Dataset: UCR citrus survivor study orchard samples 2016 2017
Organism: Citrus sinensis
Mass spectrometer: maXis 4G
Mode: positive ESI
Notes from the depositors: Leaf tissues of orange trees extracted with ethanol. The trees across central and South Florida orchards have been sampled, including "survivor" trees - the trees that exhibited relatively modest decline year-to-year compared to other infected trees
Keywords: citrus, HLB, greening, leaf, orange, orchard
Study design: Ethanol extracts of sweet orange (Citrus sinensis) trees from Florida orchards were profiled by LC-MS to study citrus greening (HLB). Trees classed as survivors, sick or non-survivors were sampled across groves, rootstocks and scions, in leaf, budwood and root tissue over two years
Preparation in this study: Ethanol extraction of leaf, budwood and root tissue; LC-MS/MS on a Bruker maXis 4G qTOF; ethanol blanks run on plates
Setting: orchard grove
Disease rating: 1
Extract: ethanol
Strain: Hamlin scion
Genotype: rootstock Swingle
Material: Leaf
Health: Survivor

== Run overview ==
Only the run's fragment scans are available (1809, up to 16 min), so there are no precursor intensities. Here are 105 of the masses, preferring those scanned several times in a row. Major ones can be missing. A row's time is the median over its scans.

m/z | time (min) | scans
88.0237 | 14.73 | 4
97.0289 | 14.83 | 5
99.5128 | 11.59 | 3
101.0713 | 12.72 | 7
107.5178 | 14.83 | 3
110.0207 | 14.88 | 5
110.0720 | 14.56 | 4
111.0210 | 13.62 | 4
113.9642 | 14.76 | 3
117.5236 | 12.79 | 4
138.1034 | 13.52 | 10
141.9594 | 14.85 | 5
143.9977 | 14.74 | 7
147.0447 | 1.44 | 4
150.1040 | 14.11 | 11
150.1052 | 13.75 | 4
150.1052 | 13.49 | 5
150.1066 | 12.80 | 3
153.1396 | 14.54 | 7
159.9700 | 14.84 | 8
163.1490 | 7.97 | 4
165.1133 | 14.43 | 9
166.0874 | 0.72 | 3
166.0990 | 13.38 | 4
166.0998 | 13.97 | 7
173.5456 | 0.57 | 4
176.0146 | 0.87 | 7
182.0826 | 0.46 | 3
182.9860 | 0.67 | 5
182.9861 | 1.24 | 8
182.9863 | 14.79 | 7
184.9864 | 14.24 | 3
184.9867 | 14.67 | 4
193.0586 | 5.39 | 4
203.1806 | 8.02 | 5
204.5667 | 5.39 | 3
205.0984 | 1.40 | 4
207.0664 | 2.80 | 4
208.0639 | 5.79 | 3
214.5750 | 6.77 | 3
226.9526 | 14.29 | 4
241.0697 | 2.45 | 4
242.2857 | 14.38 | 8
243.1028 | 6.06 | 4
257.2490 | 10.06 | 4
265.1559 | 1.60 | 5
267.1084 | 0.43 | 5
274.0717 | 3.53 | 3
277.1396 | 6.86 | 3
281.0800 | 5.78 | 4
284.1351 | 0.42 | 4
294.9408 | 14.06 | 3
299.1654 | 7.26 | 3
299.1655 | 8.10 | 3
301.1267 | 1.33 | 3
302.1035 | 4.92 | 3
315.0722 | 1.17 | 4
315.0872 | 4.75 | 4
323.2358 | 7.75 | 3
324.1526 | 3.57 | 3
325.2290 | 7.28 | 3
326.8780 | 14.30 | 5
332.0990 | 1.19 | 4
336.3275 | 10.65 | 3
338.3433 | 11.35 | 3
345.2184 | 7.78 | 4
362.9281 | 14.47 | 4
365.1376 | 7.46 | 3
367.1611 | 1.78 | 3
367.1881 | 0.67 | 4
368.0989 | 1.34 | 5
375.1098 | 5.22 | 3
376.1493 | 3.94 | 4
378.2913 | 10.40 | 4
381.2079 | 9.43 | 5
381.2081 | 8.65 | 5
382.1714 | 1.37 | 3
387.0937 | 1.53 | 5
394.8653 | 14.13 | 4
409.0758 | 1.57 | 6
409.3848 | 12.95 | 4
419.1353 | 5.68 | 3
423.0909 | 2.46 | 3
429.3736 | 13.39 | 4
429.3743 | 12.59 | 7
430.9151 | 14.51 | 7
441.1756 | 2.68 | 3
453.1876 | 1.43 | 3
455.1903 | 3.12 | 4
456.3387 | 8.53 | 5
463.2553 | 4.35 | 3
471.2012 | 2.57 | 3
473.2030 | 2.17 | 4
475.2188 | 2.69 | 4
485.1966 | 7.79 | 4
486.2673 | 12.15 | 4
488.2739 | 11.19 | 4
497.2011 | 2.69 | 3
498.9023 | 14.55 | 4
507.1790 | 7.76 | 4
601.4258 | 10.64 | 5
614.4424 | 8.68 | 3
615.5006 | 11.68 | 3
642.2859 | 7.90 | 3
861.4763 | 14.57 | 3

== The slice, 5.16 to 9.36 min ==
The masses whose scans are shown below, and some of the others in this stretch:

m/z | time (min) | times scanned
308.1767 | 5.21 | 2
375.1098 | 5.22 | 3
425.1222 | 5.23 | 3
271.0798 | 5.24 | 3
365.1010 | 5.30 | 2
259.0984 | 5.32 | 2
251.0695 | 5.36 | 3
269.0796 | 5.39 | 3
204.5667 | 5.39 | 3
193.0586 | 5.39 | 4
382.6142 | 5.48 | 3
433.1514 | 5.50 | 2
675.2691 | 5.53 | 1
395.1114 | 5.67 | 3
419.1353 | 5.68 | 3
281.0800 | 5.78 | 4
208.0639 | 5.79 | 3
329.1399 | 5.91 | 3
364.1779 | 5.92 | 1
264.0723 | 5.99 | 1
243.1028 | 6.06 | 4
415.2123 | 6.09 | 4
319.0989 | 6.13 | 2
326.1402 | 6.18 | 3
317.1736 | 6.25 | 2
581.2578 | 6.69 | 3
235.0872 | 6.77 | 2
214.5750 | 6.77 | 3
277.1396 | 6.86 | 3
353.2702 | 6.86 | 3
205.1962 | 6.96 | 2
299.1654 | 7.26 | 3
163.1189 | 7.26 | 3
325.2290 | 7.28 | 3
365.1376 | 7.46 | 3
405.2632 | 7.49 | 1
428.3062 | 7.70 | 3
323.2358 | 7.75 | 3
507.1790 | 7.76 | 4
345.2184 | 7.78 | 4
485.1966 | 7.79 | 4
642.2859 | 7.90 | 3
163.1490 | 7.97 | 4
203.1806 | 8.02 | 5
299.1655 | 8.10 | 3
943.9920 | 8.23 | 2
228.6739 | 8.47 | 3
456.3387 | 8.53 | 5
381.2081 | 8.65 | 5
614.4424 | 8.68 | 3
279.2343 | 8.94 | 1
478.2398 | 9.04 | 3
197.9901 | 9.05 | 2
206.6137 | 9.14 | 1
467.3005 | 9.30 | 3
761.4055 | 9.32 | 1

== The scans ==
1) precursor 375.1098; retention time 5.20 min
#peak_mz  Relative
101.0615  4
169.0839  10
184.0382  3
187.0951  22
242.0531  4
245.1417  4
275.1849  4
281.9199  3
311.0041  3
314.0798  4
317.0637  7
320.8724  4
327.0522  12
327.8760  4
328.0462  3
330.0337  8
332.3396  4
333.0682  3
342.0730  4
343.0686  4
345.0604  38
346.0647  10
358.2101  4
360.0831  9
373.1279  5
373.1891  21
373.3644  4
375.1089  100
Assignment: Tentative composition C19H19O8+.

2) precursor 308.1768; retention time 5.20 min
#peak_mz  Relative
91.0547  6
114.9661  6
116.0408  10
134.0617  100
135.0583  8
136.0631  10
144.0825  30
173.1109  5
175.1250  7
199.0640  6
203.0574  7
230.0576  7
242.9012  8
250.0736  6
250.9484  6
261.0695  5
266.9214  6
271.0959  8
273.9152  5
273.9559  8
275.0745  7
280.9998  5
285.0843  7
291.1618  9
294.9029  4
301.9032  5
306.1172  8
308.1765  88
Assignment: Likely formula C19H21N3O ([M+H]+, ion C19H22N3O+). Much of the strong signal is not assigned to this ion.

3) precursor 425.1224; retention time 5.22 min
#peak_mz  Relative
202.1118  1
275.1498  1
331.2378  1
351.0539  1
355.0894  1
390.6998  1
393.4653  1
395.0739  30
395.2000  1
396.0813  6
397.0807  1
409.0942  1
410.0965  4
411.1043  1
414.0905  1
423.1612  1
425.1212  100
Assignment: Likely formula C21H22O8 ([M+Na]+, ion C21H22NaO8+). This scan alone may not settle the call. (p = 0.78).
Annotated peaks:
- 425.1212 precursor
- 411.1043 C20H20NaO8+ loss of CH2
- 395.0739 C19H16NaO8+ loss of C2H6

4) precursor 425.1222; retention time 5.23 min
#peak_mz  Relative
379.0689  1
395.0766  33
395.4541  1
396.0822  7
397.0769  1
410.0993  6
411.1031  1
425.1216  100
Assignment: [M+Na]+ of C21H22O8, probably Nobiletin, COc1ccc(-c2cc(=O)c3c(OC)c(OC)c(OC)c(OC)c3o2)cc1OC. (p = 0.72). Class: Flavonoids.
Annotated peaks:
- 425.1216 precursor
- 395.0766 C19H16NaO8+ loss of C2H6
Structure candidates for C21H22O8 [M+Na]+, most likely first:
- Nobiletin, COc1ccc(-c2cc(=O)c3c(OC)c(OC)c(OC)c(OC)c3o2)cc1OC 0.72
- none of these 0.28

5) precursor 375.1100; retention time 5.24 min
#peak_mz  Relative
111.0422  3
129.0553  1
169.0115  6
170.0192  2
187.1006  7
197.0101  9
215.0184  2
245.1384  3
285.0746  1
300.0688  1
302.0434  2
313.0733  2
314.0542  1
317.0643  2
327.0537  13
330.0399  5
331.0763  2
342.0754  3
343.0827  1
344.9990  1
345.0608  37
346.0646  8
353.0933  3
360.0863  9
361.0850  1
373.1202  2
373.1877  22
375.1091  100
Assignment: The ion is C19H19O8+. This scan alone may not settle the call.

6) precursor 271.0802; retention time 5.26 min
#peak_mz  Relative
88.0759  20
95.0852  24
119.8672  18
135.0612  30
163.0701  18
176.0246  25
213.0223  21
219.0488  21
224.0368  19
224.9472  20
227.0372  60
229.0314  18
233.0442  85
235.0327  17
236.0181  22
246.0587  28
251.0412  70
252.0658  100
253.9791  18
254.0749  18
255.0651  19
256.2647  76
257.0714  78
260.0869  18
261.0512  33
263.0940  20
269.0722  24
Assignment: Mass differences fit C3H6 to 229.0314. By mass alone: 88.0759 C4H10NO+.

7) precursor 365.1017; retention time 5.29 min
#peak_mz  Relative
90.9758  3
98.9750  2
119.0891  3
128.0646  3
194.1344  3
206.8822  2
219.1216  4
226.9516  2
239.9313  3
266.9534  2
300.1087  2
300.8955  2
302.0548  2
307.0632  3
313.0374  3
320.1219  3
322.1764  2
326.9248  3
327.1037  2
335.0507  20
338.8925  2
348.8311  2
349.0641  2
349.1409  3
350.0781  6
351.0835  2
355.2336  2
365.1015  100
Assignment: The ion is C19H18NaO6+. This scan alone may not settle the call.

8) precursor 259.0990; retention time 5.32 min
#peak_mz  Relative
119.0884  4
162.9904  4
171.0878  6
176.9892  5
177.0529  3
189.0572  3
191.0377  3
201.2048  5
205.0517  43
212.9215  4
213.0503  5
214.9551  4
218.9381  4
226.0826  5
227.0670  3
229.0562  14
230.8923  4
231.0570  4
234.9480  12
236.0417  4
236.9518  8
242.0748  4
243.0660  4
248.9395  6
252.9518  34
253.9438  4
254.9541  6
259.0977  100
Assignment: The ion is C15H15O4+. This scan alone may not settle the call. Much of the strong signal is not assigned to this ion.

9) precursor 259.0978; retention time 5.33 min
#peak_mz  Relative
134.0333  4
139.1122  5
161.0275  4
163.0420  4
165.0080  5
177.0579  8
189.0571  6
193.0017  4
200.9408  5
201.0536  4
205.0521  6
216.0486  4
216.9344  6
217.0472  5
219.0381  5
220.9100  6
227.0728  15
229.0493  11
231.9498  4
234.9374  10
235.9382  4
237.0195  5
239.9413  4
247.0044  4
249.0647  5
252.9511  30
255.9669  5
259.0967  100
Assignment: The ion is C15H15O4+. This scan alone may not settle the call.

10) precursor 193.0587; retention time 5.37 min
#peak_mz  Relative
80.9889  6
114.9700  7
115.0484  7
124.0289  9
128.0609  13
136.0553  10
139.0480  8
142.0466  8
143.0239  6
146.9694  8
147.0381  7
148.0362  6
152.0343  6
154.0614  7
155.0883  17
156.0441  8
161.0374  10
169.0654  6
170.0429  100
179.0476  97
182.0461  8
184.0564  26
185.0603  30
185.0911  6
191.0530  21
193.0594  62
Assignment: Likely calcium adduct ion: CaC6H17O2S+. (p = 0.65)

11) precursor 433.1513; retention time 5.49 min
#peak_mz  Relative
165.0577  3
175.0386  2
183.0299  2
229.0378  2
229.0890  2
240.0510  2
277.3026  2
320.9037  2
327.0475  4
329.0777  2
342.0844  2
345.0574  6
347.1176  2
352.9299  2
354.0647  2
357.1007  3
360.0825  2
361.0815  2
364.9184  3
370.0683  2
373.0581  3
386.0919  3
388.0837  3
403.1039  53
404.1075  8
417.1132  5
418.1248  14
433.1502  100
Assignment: Likely formula C22H24O9 ([M+H]+, ion C22H25O9+). (p = 0.92). Class: Flavonoids.
Annotated peaks:
- 433.1502 precursor
- 403.1039 C20H19O9+ loss of C2H6
- 345.0574 C17H13O8+ loss of C5H12O
- 183.0299 C8H7O5+

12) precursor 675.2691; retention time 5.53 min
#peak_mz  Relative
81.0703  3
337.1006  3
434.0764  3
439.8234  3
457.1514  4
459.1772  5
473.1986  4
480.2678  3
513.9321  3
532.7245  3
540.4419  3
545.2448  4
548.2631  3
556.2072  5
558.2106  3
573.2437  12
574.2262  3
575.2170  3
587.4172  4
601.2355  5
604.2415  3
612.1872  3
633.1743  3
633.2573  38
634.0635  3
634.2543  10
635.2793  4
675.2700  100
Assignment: Mass differences fit C2H2O to 633.2573. By mass alone: 81.0703 C6H9+.

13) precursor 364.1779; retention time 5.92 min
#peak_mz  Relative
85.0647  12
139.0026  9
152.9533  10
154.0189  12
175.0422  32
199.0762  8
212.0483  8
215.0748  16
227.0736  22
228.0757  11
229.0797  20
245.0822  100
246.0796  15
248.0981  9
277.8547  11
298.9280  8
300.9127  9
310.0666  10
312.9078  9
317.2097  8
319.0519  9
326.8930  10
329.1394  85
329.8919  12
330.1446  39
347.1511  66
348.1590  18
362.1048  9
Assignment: The ion is C19H26NO6+. (p = 1.00). Class: Coumarins and derivatives.
Annotated peaks:
- 347.1511 C19H23O6+ loss of NH3
- 329.1394 C19H21O5+ loss of H2O + NH3
- 245.0822 C14H13O4+
- 199.0762 C13H11O2+
- 85.0647 C5H9O+

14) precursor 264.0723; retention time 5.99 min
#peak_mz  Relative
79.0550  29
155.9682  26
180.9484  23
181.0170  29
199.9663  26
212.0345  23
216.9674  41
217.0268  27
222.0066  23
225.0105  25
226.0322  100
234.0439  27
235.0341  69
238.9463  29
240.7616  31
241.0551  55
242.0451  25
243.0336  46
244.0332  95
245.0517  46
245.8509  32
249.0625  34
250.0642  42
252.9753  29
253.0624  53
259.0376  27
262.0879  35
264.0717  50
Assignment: No annotation.

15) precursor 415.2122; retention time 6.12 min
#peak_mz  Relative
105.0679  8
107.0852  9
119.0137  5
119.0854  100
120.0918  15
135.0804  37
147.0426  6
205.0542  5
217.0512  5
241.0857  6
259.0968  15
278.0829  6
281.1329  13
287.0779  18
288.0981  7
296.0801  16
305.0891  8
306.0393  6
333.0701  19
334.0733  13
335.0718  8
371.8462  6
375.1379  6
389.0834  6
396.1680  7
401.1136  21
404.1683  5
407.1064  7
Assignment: The ion is C24H31O6+. (p = 0.91).
Annotated peaks:
- 281.1329 C22H17+
- 259.0968 C15H15O4+
- 241.0857 C15H13O3+
- 217.0512 C12H9O4+
- 147.0426 C9H7O2+
- 135.0804 C9H11O+
- 119.0854 C9H11+
- 107.0852 C8H11+

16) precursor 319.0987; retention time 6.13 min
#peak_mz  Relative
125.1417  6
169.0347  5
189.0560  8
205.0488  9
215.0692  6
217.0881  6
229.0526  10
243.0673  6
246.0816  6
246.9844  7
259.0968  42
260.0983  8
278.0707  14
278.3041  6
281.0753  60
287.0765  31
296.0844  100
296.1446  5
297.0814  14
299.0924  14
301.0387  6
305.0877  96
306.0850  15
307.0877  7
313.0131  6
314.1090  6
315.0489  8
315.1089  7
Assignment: Mass differences fit HF to 299.0924.

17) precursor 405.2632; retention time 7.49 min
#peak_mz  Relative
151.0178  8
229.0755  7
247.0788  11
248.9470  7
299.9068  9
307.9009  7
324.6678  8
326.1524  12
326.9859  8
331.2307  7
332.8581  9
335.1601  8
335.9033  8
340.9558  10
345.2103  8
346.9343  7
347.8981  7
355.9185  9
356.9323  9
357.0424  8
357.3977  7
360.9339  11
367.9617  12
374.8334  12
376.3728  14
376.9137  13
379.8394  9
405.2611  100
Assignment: Tentative composition C22H38NaO5+. This ion alone may not settle the call.

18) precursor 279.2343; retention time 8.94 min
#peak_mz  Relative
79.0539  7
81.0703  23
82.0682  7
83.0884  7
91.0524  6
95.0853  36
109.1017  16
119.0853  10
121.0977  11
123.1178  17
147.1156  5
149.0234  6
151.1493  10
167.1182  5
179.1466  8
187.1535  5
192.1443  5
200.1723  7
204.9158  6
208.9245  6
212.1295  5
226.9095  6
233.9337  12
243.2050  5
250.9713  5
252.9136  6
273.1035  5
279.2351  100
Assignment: By mass alone: 151.1493 C11H19+, 123.1178 C9H15+, 109.1017 C8H13+, 81.0703 C6H9+.

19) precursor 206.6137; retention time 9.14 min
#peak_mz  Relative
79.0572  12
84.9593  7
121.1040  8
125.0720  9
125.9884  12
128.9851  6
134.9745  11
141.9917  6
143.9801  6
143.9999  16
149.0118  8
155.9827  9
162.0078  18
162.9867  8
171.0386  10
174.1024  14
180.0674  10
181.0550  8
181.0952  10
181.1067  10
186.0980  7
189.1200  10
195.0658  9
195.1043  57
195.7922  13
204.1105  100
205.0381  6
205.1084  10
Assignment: Unassigned.

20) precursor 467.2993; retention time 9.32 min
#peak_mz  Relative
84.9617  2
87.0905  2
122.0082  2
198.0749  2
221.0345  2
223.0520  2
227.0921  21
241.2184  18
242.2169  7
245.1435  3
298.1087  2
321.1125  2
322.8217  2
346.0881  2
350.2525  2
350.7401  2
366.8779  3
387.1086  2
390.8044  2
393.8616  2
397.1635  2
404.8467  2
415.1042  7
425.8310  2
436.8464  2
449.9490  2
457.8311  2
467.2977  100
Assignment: Tentative composition C26H43O7+.

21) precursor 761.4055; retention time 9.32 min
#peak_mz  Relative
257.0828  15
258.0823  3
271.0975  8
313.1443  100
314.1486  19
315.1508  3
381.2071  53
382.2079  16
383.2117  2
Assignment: The ion is C48H57O8+. (p = 0.98). Class: Coumarins and derivatives.
Annotated peaks:
- 381.2071 C24H29O4+
- 313.1443 C19H21O4+
- 271.0975 C16H15O4+
- 257.0828 C15H13O4+

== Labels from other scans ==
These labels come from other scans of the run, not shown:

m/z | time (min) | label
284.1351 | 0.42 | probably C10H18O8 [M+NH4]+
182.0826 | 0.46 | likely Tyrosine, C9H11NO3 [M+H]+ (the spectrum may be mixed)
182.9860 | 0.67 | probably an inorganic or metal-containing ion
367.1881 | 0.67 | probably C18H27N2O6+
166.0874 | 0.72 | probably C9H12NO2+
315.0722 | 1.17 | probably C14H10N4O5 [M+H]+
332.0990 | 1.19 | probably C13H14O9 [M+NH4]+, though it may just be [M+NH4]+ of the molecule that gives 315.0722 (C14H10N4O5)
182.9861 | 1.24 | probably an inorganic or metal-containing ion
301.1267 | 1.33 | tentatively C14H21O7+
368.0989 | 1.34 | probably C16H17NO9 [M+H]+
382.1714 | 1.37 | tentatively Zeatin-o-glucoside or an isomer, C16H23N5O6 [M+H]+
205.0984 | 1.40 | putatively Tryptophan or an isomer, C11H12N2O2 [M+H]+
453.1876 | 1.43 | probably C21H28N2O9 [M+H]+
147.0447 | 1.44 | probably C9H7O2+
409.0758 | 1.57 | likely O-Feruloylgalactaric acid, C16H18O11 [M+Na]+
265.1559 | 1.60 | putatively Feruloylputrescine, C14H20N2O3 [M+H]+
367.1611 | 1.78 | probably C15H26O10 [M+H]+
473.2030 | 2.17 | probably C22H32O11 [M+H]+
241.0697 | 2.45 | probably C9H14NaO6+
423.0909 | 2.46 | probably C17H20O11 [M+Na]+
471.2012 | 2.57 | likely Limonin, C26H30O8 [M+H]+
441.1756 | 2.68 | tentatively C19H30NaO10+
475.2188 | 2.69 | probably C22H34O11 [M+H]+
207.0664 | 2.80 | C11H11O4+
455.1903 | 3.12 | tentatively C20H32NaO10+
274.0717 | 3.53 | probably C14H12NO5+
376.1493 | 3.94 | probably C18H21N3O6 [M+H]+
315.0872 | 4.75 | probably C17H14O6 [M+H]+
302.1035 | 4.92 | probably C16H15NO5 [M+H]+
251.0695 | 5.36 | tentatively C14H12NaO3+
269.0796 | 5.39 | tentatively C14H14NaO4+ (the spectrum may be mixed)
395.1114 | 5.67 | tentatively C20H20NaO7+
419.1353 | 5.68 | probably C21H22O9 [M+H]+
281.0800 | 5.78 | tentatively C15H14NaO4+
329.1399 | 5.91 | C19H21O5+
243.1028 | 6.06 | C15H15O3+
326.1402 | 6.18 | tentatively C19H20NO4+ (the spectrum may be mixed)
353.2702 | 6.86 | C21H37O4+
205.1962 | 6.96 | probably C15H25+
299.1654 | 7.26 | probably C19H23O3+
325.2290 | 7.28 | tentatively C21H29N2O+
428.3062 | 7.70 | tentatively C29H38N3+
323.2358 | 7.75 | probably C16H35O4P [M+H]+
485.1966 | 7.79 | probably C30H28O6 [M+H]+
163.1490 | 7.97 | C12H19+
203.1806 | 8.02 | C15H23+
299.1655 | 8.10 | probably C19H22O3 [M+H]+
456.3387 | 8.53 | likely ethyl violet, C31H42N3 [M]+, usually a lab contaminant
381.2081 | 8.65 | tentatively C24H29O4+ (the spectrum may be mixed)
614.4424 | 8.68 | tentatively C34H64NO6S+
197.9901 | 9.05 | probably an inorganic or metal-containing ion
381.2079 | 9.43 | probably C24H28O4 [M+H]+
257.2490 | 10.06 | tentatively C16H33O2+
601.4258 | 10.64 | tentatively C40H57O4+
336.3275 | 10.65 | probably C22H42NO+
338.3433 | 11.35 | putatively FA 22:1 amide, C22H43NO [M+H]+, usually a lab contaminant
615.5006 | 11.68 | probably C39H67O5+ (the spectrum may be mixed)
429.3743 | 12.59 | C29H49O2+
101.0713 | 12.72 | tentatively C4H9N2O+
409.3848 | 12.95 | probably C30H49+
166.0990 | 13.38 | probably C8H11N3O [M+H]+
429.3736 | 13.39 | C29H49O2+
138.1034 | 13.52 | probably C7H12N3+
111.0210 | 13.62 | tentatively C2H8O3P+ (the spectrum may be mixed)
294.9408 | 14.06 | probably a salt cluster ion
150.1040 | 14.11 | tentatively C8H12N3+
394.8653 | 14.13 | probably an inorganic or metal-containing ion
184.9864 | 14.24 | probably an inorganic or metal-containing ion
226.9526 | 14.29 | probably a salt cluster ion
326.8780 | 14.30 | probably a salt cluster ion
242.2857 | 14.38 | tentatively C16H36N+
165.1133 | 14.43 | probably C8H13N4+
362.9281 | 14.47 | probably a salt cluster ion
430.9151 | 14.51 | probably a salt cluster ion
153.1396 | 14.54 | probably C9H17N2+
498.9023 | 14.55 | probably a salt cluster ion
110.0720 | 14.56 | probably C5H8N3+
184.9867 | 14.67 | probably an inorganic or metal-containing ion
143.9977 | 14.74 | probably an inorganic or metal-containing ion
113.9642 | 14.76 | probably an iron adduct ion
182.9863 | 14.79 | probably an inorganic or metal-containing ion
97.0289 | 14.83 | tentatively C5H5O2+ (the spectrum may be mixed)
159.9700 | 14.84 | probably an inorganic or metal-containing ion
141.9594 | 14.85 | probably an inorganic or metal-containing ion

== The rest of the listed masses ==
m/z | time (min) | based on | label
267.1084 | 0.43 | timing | probably [M+H]+ of the molecule that gives 284.1351 (C10H18O8)
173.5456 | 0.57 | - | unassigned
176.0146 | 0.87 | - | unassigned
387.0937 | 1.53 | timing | probably [M+H]+ of the molecule that gives 409.0758 (likely O-Feruloylgalactaric acid)
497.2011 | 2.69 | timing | probably [M+Na]+ of the molecule that gives 475.2188 (C22H34O11)
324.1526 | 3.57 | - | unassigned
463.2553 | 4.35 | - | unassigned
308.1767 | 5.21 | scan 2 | probably C19H21N3O [M+H]+ (the spectrum may be mixed)
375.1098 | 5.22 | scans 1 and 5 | tentatively C19H19O8+
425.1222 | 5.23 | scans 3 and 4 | likely Nobiletin, C21H22O8 [M+Na]+
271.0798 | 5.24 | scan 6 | unassigned
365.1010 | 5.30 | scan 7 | probably C19H18NaO6+
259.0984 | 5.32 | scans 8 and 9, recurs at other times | probably C15H15O4+ (the spectrum may be mixed) (perhaps background, or a peak's tail)
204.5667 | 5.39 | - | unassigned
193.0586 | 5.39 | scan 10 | probably a calcium adduct ion
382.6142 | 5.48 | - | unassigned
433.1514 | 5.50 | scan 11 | probably C22H24O9 [M+H]+
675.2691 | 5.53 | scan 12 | unassigned
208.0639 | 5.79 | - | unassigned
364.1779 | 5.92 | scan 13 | C19H26NO6+
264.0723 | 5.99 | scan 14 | unassigned
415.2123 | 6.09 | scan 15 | C24H31O6+
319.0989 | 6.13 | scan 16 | unassigned
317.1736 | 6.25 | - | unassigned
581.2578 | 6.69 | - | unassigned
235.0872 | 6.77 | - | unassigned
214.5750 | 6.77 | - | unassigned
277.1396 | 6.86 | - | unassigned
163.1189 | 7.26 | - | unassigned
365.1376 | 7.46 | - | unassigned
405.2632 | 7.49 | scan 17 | tentatively C22H38NaO5+
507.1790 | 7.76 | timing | probably [M+Na]+ of the molecule that gives 485.1966 (C30H28O6)
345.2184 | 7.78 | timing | probably [M+Na]+ of the molecule that gives 323.2358 (C16H35O4P)
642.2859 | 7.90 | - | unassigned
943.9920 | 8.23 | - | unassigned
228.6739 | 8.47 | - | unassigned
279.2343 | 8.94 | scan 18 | unassigned
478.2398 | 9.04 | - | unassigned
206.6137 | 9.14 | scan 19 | unassigned
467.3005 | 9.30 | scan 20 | tentatively C26H43O7+
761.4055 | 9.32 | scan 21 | C48H57O8+
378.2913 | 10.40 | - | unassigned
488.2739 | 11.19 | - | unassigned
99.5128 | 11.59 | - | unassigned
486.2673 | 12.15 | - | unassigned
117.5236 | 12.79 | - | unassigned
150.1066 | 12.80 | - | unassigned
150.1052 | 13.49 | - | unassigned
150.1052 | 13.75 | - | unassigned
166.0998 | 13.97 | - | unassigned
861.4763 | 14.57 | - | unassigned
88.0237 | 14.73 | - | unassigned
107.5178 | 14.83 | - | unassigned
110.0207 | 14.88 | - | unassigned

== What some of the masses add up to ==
- At 0.42 min, 2 masses probably come from one molecule, C10H18O8: 284.1351 [M+NH4]+ and 267.1084 [M+H]+.
- At 1.57 min, 2 masses probably come from one molecule, likely O-Feruloylgalactaric acid (C16H18O11): 409.0758 [M+Na]+ and 387.0937 [M+H]+.
- At 2.69 min, 2 masses probably come from one molecule, C22H34O11: 475.2188 [M+H]+ and 497.2011 [M+Na]+.
- At 7.75 min, 2 masses probably come from one molecule, C16H35O4P: 323.2358 [M+H]+ and 345.2184 [M+Na]+.
- At 7.79 min, 2 masses probably come from one molecule, C30H28O6: 485.1966 [M+H]+ and 507.1790 [M+Na]+.